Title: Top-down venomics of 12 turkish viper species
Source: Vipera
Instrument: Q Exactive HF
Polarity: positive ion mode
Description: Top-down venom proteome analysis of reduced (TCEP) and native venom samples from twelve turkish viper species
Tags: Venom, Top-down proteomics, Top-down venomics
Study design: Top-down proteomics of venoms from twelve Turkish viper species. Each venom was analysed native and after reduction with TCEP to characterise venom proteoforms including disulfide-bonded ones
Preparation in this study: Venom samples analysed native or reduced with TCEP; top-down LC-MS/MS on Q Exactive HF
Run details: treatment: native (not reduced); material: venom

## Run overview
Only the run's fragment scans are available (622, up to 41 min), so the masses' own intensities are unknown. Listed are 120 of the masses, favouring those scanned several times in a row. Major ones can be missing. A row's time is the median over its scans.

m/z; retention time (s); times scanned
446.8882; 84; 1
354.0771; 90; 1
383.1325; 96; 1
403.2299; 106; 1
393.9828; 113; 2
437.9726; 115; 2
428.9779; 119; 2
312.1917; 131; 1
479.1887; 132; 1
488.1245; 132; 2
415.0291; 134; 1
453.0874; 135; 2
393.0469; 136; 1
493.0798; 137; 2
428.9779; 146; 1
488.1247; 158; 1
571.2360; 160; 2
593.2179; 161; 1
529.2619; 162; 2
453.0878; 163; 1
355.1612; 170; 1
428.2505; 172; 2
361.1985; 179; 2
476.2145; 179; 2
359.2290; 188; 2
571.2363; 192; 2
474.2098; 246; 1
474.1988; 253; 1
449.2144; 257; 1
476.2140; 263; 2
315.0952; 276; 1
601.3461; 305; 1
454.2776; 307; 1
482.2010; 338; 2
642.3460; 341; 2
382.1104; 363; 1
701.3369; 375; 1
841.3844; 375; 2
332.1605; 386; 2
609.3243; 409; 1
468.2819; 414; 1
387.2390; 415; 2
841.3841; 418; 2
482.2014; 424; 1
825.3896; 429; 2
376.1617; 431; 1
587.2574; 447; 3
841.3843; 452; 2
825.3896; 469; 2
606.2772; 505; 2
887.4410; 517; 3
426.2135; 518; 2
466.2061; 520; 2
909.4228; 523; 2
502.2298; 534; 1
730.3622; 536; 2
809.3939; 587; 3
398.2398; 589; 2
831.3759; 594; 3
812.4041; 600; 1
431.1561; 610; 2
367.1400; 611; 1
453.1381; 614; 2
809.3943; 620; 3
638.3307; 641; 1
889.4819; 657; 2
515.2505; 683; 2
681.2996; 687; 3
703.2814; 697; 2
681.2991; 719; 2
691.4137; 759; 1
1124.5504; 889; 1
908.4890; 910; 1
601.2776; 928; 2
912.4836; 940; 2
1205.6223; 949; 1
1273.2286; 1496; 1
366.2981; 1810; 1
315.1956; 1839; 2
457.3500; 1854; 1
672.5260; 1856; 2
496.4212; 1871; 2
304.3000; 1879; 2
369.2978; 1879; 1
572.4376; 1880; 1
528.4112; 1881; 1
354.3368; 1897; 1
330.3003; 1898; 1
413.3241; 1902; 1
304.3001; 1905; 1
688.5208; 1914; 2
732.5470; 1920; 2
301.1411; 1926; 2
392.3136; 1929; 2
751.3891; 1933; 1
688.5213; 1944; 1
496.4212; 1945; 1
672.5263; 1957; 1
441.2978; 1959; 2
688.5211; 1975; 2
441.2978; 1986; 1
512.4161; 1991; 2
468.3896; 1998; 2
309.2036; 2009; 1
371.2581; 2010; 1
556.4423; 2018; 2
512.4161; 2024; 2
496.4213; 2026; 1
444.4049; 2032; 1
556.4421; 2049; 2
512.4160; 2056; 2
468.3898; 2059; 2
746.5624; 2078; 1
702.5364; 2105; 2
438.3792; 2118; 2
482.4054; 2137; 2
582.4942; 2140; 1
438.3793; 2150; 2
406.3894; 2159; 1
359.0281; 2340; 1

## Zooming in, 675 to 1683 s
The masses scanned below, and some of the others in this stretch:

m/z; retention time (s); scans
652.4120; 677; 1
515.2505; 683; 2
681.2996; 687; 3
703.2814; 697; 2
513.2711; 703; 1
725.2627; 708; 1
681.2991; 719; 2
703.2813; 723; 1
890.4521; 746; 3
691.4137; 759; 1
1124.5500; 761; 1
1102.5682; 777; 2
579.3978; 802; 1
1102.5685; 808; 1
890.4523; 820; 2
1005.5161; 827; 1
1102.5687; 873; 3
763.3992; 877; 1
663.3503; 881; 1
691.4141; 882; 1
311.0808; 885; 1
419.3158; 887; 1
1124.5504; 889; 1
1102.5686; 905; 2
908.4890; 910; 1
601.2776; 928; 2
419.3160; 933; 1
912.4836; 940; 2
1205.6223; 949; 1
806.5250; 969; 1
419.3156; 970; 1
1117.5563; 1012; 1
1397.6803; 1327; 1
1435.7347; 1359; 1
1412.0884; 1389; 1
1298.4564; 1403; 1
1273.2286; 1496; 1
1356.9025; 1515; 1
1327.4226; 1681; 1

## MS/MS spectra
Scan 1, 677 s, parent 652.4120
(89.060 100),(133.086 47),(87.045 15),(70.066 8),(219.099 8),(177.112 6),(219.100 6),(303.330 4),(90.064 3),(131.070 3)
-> Likely HO-PEG14-OH, OCCOCCOCCOCCOCCOCCOCCOCCOCCOCCOCCOCCOCCOCCO (C28H58O15, [M+NH4]+). (p = 0.84).
Ranked candidates for C28H58O15 [M+NH4]+: HO-PEG14-OH, OCCOCCOCCOCCOCCOCCOCCOCCOCCOCCOCCOCCOCCOCCO 0.84 | something else 0.16
Annotated peaks: m/z 87.045 C4H7O2+ | m/z 89.060 C4H9O2+ (piece *CCOCCO) | m/z 133.086 C6H13O3+ (piece *CCOCCOCCO) | m/z 177.112 C8H17O4+ (piece *CCOCCOCCOCCO)

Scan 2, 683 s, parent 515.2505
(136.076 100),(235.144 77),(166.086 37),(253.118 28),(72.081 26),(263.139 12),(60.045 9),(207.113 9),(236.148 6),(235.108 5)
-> Composition C26H35N4O7+; not identified further. (p = 1.00).
Annotated peaks: m/z 60.045 C2H6NO+ | m/z 72.081 C4H10N+ | m/z 136.076 C8H10NO+ | m/z 166.086 C9H12NO2+ | m/z 207.113 C11H15N2O2+ | m/z 235.108 C12H15N2O3+ | m/z 235.144 C13H19N2O2+ | m/z 253.118 C12H17N2O4+ | m/z 263.139 C14H19N2O3+

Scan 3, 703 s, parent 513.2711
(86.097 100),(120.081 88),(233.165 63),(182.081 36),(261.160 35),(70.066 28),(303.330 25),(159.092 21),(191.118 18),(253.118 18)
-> Likely formula C27H36N4O6 ([M+H]+, ion C27H37N4O6+). (p = 0.81).
Annotated peaks: m/z 70.066 C4H8N+ | m/z 86.097 C5H12N+ | m/z 120.081 C8H10N+ | m/z 159.092 C10H11N2+ | m/z 182.081 C9H12NO3+ | m/z 191.118 C11H15N2O+ | m/z 233.165 C14H21N2O+ | m/z 253.118 C12H17N2O4+ | m/z 261.160 C15H21N2O2+

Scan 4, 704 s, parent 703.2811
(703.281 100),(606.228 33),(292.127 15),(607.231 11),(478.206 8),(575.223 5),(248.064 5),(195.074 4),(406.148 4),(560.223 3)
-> Likely formula C32H40N8O9 ([M+Na]+, ion C32H40N8NaO9+). (p = 0.98).
Ranked candidates for C32H40N8O9 [M+Na]+: NC(=O)CC(NC(=O)C1CCC(=O)N1)C(=O)NC(Cc1c[nH]c2ccccc12)C(=O)N1CCCC1C(=O)NCC(=O)N1CCCC1C(=O)O (in silico) 0.21 | something else 0.79
Annotated peaks: m/z 292.127 C9H18N5O6+ | m/z 575.223 C24H31N8O9+ | m/z 703.281 C32H40N8NaO9+ (precursor)

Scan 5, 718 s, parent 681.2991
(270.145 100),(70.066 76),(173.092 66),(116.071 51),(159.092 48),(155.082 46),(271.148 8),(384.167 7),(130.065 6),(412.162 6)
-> Likely formula C32H40N8O9 ([M+H]+, ion C32H41N8O9+). (p = 0.99). Class: Polypeptides.
Ranked candidates for C32H40N8O9 [M+H]+: NC(=O)CC(NC(=O)C1CCC(=O)N1)C(=O)NC(Cc1c[nH]c2ccccc12)C(=O)N1CCCC1C(=O)NCC(=O)N1CCCC1C(=O)O (in silico) 0.21 | something else 0.79
Annotated peaks: m/z 70.066 C4H8N+ | m/z 116.071 C5H10NO2+ | m/z 130.065 C9H8N+ | m/z 155.082 C7H11N2O2+ | m/z 159.092 C10H11N2+ | m/z 173.092 C7H13N2O3+ | m/z 270.145 C10H18N6O3+• | m/z 384.167 C18H26NO8+ | m/z 412.162 C19H26NO9+

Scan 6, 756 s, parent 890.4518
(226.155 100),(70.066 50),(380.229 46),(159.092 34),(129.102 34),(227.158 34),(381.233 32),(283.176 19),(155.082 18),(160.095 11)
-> Likely formula C43H59N11O10 ([M+H]+, ion C43H60N11O10+). (p = 0.95).
Annotated peaks: m/z 70.066 C4H8N+ | m/z 129.102 C6H13N2O+ | m/z 155.082 C7H11N2O2+ | m/z 159.092 C10H11N2+ | m/z 226.155 C11H20N3O2+ | m/z 283.176 C12H27O7+ | m/z 380.229 C17H34NO8+ | m/z 381.233 C11H29N10O5+

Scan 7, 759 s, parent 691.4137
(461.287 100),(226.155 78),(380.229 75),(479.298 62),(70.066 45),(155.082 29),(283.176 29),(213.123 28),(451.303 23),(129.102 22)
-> Likely formula C33H54N8O8 ([M+H]+, ion C33H55N8O8+). (p = 0.99).
Ranked candidates for C33H54N8O8 [M+H]+: CC(C)C(NC(=O)C(CCCCN)NC(=O)C1CCCN1C(=O)CNC(=O)C1CCCN1)C(=O)N1CCCC1C(=O)N1CCCC1C(=O)O (in silico) 0.21 | something else 0.79
Annotated peaks: m/z 70.066 C4H8N+ | m/z 129.102 C6H13N2O+ | m/z 155.082 C7H11N2O2+ | m/z 213.123 C10H17N2O3+ | m/z 226.155 C11H20N3O2+ | m/z 283.176 C12H27O7+ | m/z 380.229 C17H34NO8+ | m/z 451.303 C21H43N2O8+ | m/z 461.287 C22H41N2O8+

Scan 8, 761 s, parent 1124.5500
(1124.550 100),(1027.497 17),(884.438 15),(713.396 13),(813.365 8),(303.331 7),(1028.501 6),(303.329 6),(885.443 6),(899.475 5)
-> Unassigned.

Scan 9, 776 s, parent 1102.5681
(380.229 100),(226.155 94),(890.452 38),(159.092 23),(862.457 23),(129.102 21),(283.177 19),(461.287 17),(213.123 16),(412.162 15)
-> Likely formula C53H75N13O13 ([M+H]+, ion C53H76N13O13+). (p = 0.90).
Annotated peaks: m/z 129.102 C6H13N2O+ | m/z 159.092 C10H11N2+ | m/z 213.123 C10H17N2O3+ | m/z 226.155 C11H20N3O2+ | m/z 380.229 C17H34NO8+ | m/z 412.162 C19H26NO9+ | m/z 890.452 C38H60N13O12+

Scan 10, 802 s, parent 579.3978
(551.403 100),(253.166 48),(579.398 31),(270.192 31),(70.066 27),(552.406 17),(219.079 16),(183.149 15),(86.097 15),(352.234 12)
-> Fragments with one fitting formula: 86.097 C5H12N+, 70.066 C4H8N+. Possible markers: 70.066 (proline immonium).

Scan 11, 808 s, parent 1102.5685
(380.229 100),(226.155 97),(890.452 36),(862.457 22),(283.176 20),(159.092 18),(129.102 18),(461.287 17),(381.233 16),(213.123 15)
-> Likely formula C53H75N13O13 ([M+H]+, ion C53H76N13O13+). (p = 0.90).
Annotated peaks: m/z 129.102 C6H13N2O+ | m/z 159.092 C10H11N2+ | m/z 213.123 C10H17N2O3+ | m/z 226.155 C11H20N3O2+ | m/z 283.176 C12H27O7+ | m/z 380.229 C17H34NO8+ | m/z 890.452 C38H60N13O12+

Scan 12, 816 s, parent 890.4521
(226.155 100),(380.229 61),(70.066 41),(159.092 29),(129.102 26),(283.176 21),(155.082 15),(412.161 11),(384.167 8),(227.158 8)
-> Likely formula C43H59N11O10 ([M+H]+, ion C43H60N11O10+). (p = 0.96).
Annotated peaks: m/z 70.066 C4H8N+ | m/z 129.102 C6H13N2O+ | m/z 155.082 C7H11N2O2+ | m/z 159.092 C10H11N2+ | m/z 226.155 C11H20N3O2+ | m/z 283.176 C12H27O7+ | m/z 380.229 C17H34NO8+ | m/z 384.167 C18H26NO8+ | m/z 412.161 C19H26NO9+

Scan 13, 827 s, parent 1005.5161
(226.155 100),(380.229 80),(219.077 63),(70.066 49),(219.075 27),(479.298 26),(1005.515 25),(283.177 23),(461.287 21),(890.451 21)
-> Fragments with one fitting formula: 70.066 C4H8N+. Possible markers: 70.066 (proline immonium).

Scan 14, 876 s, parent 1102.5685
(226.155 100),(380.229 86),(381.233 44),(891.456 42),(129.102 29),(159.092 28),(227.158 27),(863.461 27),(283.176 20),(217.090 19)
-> Likely formula C53H75N13O13 ([M+H]+, ion C53H76N13O13+). (p = 0.87).
Annotated peaks: m/z 129.102 C6H13N2O+ | m/z 159.092 C10H11N2+ | m/z 226.155 C11H20N3O2+ | m/z 283.176 C12H27O7+ | m/z 380.229 C17H34NO8+ | m/z 381.233 C11H29N10O5+

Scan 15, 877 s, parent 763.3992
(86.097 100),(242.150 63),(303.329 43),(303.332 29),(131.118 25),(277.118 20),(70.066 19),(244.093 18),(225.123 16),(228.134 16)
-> Fragments with one fitting formula: 131.118 C6H15N2O+, 86.097 C5H12N+, 70.066 C4H8N+. Possible markers: 86.097 (leucine or isoleucine immonium), 70.066 (proline immonium).

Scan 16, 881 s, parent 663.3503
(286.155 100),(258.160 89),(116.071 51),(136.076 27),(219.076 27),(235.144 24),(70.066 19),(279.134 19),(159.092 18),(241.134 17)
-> Ion formula probably C35H47N6O7+. (p = 0.74).
Annotated peaks: m/z 70.066 C4H8N+ | m/z 116.071 C5H10NO2+ | m/z 136.076 C8H10NO+ | m/z 159.092 C10H11N2+ | m/z 219.076 C11H11N2O3+ | m/z 235.144 C13H19N2O2+ | m/z 241.134 C15H17N2O+ | m/z 258.160 C15H20N3O+ | m/z 279.134 C12H17N5O3+• | m/z 286.155 C14H18N6O+•

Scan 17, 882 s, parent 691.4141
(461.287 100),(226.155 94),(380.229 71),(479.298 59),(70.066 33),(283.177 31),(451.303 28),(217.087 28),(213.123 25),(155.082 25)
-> Likely formula C33H54N8O8 ([M+H]+, ion C33H55N8O8+). (p = 0.96). Class: Polypeptides.
Ranked candidates for C33H54N8O8 [M+H]+: CC(C)C(NC(=O)C(CCCCN)NC(=O)C1CCCN1C(=O)CNC(=O)C1CCCN1)C(=O)N1CCCC1C(=O)N1CCCC1C(=O)O (in silico) 0.21 | something else 0.79
Annotated peaks: m/z 70.066 C4H8N+ | m/z 155.082 C7H11N2O2+ | m/z 213.123 C10H17N2O3+ | m/z 217.087 C13H13O3+ | m/z 226.155 C11H20N3O2+ | m/z 380.229 C17H34NO8+ | m/z 451.303 C21H43N2O8+ | m/z 461.287 C22H41N2O8+

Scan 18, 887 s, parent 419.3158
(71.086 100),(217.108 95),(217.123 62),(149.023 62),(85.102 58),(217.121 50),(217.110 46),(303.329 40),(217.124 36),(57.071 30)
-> Likely formula C26H42O4 ([M+H]+, ion C26H43O4+). (p = 0.88).
Ranked candidates for C26H42O4 [M+H]+: Maxacalcitol, C=C1C(=CC=C2CCCC3(C)C2CCC3C(C)OCCC(C)(C)O)CC(O)CC1O 0.25 | Diisononyl phthalate, CC(C)CCCCCCOC(=O)c1ccccc1C(=O)OCCCCCCC(C)C 0.10 | Octyl decyl phthalate, CCCCCCCCCCOC(=O)c1ccccc1C(=O)OCCCCCCCC 0.06 | Dinonyl phthalate, CCCCCCCCCOC(=O)c1ccccc1C(=O)OCCCCCCCCC 0.03 | something else 0.56
Annotated peaks: m/z 57.071 C4H9+ | m/z 71.086 C5H11+ | m/z 85.102 C6H13+ | m/z 149.023 C8H5O3+ | m/z 217.123 C14H17O2+ | m/z 217.124 C14H17O2+

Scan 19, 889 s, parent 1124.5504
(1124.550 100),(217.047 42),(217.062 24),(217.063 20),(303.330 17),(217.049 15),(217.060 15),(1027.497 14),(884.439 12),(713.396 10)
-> No confident match or formula.

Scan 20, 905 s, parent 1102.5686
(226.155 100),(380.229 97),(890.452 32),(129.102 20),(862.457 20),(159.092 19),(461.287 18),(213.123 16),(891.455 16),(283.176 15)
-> Likely formula C53H75N13O13 ([M+H]+, ion C53H76N13O13+). (p = 0.89).
Annotated peaks: m/z 129.102 C6H13N2O+ | m/z 159.092 C10H11N2+ | m/z 213.123 C10H17N2O3+ | m/z 226.155 C11H20N3O2+ | m/z 283.176 C12H27O7+ | m/z 380.229 C17H34NO8+ | m/z 890.452 C38H60N13O12+

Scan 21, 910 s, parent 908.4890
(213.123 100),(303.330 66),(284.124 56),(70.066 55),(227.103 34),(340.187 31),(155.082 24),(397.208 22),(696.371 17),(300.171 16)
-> Fragments with one fitting formula: 70.066 C4H8N+. Possible markers: 70.066 (proline immonium).

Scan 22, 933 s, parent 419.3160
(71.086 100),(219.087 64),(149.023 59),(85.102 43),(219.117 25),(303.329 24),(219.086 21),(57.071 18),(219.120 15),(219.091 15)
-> Likely formula C26H42O4 ([M+H]+, ion C26H43O4+). (p = 0.90). Class: Benzene and substituted derivatives.
Ranked candidates for C26H42O4 [M+H]+: Maxacalcitol, C=C1C(=CC=C2CCCC3(C)C2CCC3C(C)OCCC(C)(C)O)CC(O)CC1O 0.25 | Diisononyl phthalate, CC(C)CCCCCCOC(=O)c1ccccc1C(=O)OCCCCCCC(C)C 0.10 | Octyl decyl phthalate, CCCCCCCCCCOC(=O)c1ccccc1C(=O)OCCCCCCCC 0.05 | something else 0.60
Annotated peaks: m/z 57.071 C4H9+ | m/z 71.086 C5H11+ | m/z 85.102 C6H13+ | m/z 149.023 C8H5O3+ | m/z 219.117 C17H15+

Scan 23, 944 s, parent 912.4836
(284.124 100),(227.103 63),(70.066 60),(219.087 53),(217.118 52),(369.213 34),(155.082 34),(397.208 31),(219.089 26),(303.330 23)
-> Fragments with one fitting formula: 155.082 C7H11N2O2+, 70.066 C4H8N+. Possible markers: 70.066 (proline immonium).

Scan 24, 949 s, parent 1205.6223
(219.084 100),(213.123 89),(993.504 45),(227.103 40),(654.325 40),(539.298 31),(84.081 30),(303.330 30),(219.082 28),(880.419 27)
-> Fragments with one fitting formula: 84.081 C5H10N+. Possible markers: 84.081 (lysine or pipecolate immonium).

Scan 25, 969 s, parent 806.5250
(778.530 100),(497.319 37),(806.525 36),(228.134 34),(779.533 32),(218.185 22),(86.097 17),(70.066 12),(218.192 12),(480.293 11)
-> Fragments with one fitting formula: 86.097 C5H12N+, 70.066 C4H8N+. Possible markers: 86.097 (leucine or isoleucine immonium).

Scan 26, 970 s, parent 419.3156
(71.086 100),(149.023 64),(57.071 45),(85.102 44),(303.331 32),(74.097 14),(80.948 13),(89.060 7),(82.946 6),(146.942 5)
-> Ion formula probably C26H43O4+. This spectrum alone may not be enough to confirm it. (p = 0.81).
Annotated peaks: m/z 57.071 C4H9+ | m/z 71.086 C5H11+ | m/z 85.102 C6H13+ | m/z 149.023 C8H5O3+

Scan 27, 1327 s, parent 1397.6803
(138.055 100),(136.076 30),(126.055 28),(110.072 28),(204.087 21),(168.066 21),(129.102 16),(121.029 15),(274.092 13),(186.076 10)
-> Fragments with one fitting formula: 168.066 C8H10NO3+, 138.055 C7H8NO2+, 136.076 C8H10NO+, 129.102 C6H13N2O+, 126.055 C6H8NO2+, 110.072 C5H8N3+. Possible markers: 136.076 (tyrosine immonium), 110.072 (histidine immonium).

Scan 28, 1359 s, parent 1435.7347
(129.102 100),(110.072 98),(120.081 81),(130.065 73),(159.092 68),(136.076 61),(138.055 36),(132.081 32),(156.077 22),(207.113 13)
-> Fragments with one fitting formula: 159.092 C10H11N2+, 156.077 C6H10N3O2+, 138.055 C7H8NO2+, 136.076 C8H10NO+, 132.081 C9H10N+, 130.065 C9H8N+, 129.102 C6H13N2O+, 120.081 C8H10N+, 110.072 C5H8N3+. Possible markers: 159.092 (tryptophan immonium), 136.076 (tyrosine immonium), 130.065 (indole methylene).

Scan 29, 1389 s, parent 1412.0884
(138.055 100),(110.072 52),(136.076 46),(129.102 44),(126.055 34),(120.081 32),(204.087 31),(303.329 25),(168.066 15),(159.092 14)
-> Fragments with one fitting formula: 168.066 C8H10NO3+, 159.092 C10H11N2+, 138.055 C7H8NO2+, 136.076 C8H10NO+, 129.102 C6H13N2O+, 126.055 C6H8NO2+, 120.081 C8H10N+, 110.072 C5H8N3+. Possible markers: 136.076 (tyrosine immonium), 120.081 (phenylalanine immonium), 110.072 (histidine immonium).

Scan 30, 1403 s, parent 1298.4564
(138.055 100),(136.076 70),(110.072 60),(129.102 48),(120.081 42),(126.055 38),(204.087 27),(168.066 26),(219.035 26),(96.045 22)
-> Fragments with one fitting formula: 168.066 C8H10NO3+, 138.055 C7H8NO2+, 136.076 C8H10NO+, 129.102 C6H13N2O+, 126.055 C6H8NO2+, 120.081 C8H10N+, 110.072 C5H8N3+, 96.045 C5H6NO+. Possible markers: 136.076 (tyrosine immonium), 120.081 (phenylalanine immonium), 110.072 (histidine immonium).

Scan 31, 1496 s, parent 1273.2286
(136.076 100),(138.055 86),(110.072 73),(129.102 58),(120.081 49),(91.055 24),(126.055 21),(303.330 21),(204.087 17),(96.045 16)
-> Fragments with one fitting formula: 138.055 C7H8NO2+, 136.076 C8H10NO+, 129.102 C6H13N2O+, 126.055 C6H8NO2+, 120.081 C8H10N+, 110.072 C5H8N3+, 96.045 C5H6NO+, 91.055 C7H7+. Possible markers: 136.076 (tyrosine immonium), 120.081 (phenylalanine immonium), 110.072 (histidine immonium).

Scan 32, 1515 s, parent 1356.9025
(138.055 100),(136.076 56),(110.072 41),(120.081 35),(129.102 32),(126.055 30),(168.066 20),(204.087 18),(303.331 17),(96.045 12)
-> Fragments with one fitting formula: 138.055 C7H8NO2+, 136.076 C8H10NO+, 129.102 C6H13N2O+, 126.055 C6H8NO2+, 120.081 C8H10N+, 110.072 C5H8N3+, 96.045 C5H6NO+. Possible markers: 136.076 (tyrosine immonium), 120.081 (phenylalanine immonium), 110.072 (histidine immonium).

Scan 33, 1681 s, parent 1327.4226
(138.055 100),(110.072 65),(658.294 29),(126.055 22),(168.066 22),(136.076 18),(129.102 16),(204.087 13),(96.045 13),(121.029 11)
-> Fragments with one fitting formula: 168.066 C8H10NO3+, 138.055 C7H8NO2+, 136.076 C8H10NO+, 129.102 C6H13N2O+, 126.055 C6H8NO2+, 110.072 C5H8N3+, 96.045 C5H6NO+. Possible markers: 136.076 (tyrosine immonium), 110.072 (histidine immonium).

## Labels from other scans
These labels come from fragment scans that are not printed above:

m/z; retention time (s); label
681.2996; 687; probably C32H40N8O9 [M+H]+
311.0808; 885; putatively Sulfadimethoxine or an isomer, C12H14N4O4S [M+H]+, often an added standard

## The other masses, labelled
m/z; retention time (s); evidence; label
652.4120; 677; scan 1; likely HO-PEG14-OH, C28H58O15 [M+NH4]+, usually a lab contaminant
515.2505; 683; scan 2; C26H35N4O7+
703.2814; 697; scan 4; probably C32H40N8O9 [M+Na]+
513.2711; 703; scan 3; probably C27H36N4O6 [M+H]+
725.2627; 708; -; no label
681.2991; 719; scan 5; probably C32H40N8O9 [M+H]+
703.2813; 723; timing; probably [M+Na]+ of the molecule that gives 681.2991 (C32H40N8O9)
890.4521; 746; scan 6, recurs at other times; probably C43H59N11O10 [M+H]+ (perhaps background, or a peak's tail)
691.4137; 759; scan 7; probably C33H54N8O8 [M+H]+
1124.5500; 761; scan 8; no label
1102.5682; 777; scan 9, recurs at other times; probably C53H75N13O13 [M+H]+ (perhaps background, or a peak's tail)
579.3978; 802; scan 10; no label
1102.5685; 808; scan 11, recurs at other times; probably C53H75N13O13 [M+H]+ (perhaps background, or a peak's tail)
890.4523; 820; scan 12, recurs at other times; probably C43H59N11O10 [M+H]+ (perhaps background, or a peak's tail)
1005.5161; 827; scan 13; no label
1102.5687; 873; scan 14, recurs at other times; probably C53H75N13O13 [M+H]+ (perhaps background, or a peak's tail)
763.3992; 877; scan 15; no label
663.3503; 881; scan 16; tentatively C35H47N6O7+
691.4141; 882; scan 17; probably C33H54N8O8 [M+H]+
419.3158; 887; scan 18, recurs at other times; probably C26H42O4 [M+H]+ (perhaps background, or a peak's tail)
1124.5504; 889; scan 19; no label
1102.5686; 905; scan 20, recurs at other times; probably C53H75N13O13 [M+H]+ (perhaps background, or a peak's tail)
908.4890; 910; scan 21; no label
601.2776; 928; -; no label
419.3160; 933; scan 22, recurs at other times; probably C26H42O4 [M+H]+ (perhaps background, or a peak's tail)
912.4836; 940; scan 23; no label
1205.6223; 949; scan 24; no label
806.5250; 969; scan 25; no label
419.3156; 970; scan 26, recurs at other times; tentatively C26H43O4+ (perhaps background, or a peak's tail)
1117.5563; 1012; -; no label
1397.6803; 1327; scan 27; no label
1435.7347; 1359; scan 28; no label
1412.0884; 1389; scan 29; no label
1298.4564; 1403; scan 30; no label
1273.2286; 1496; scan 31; no label
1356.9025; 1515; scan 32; no label
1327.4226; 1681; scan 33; no label

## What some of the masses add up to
- At 719 s, 2 masses probably come from one molecule, C32H40N8O9: 681.2991 [M+H]+ and 703.2813 [M+Na]+.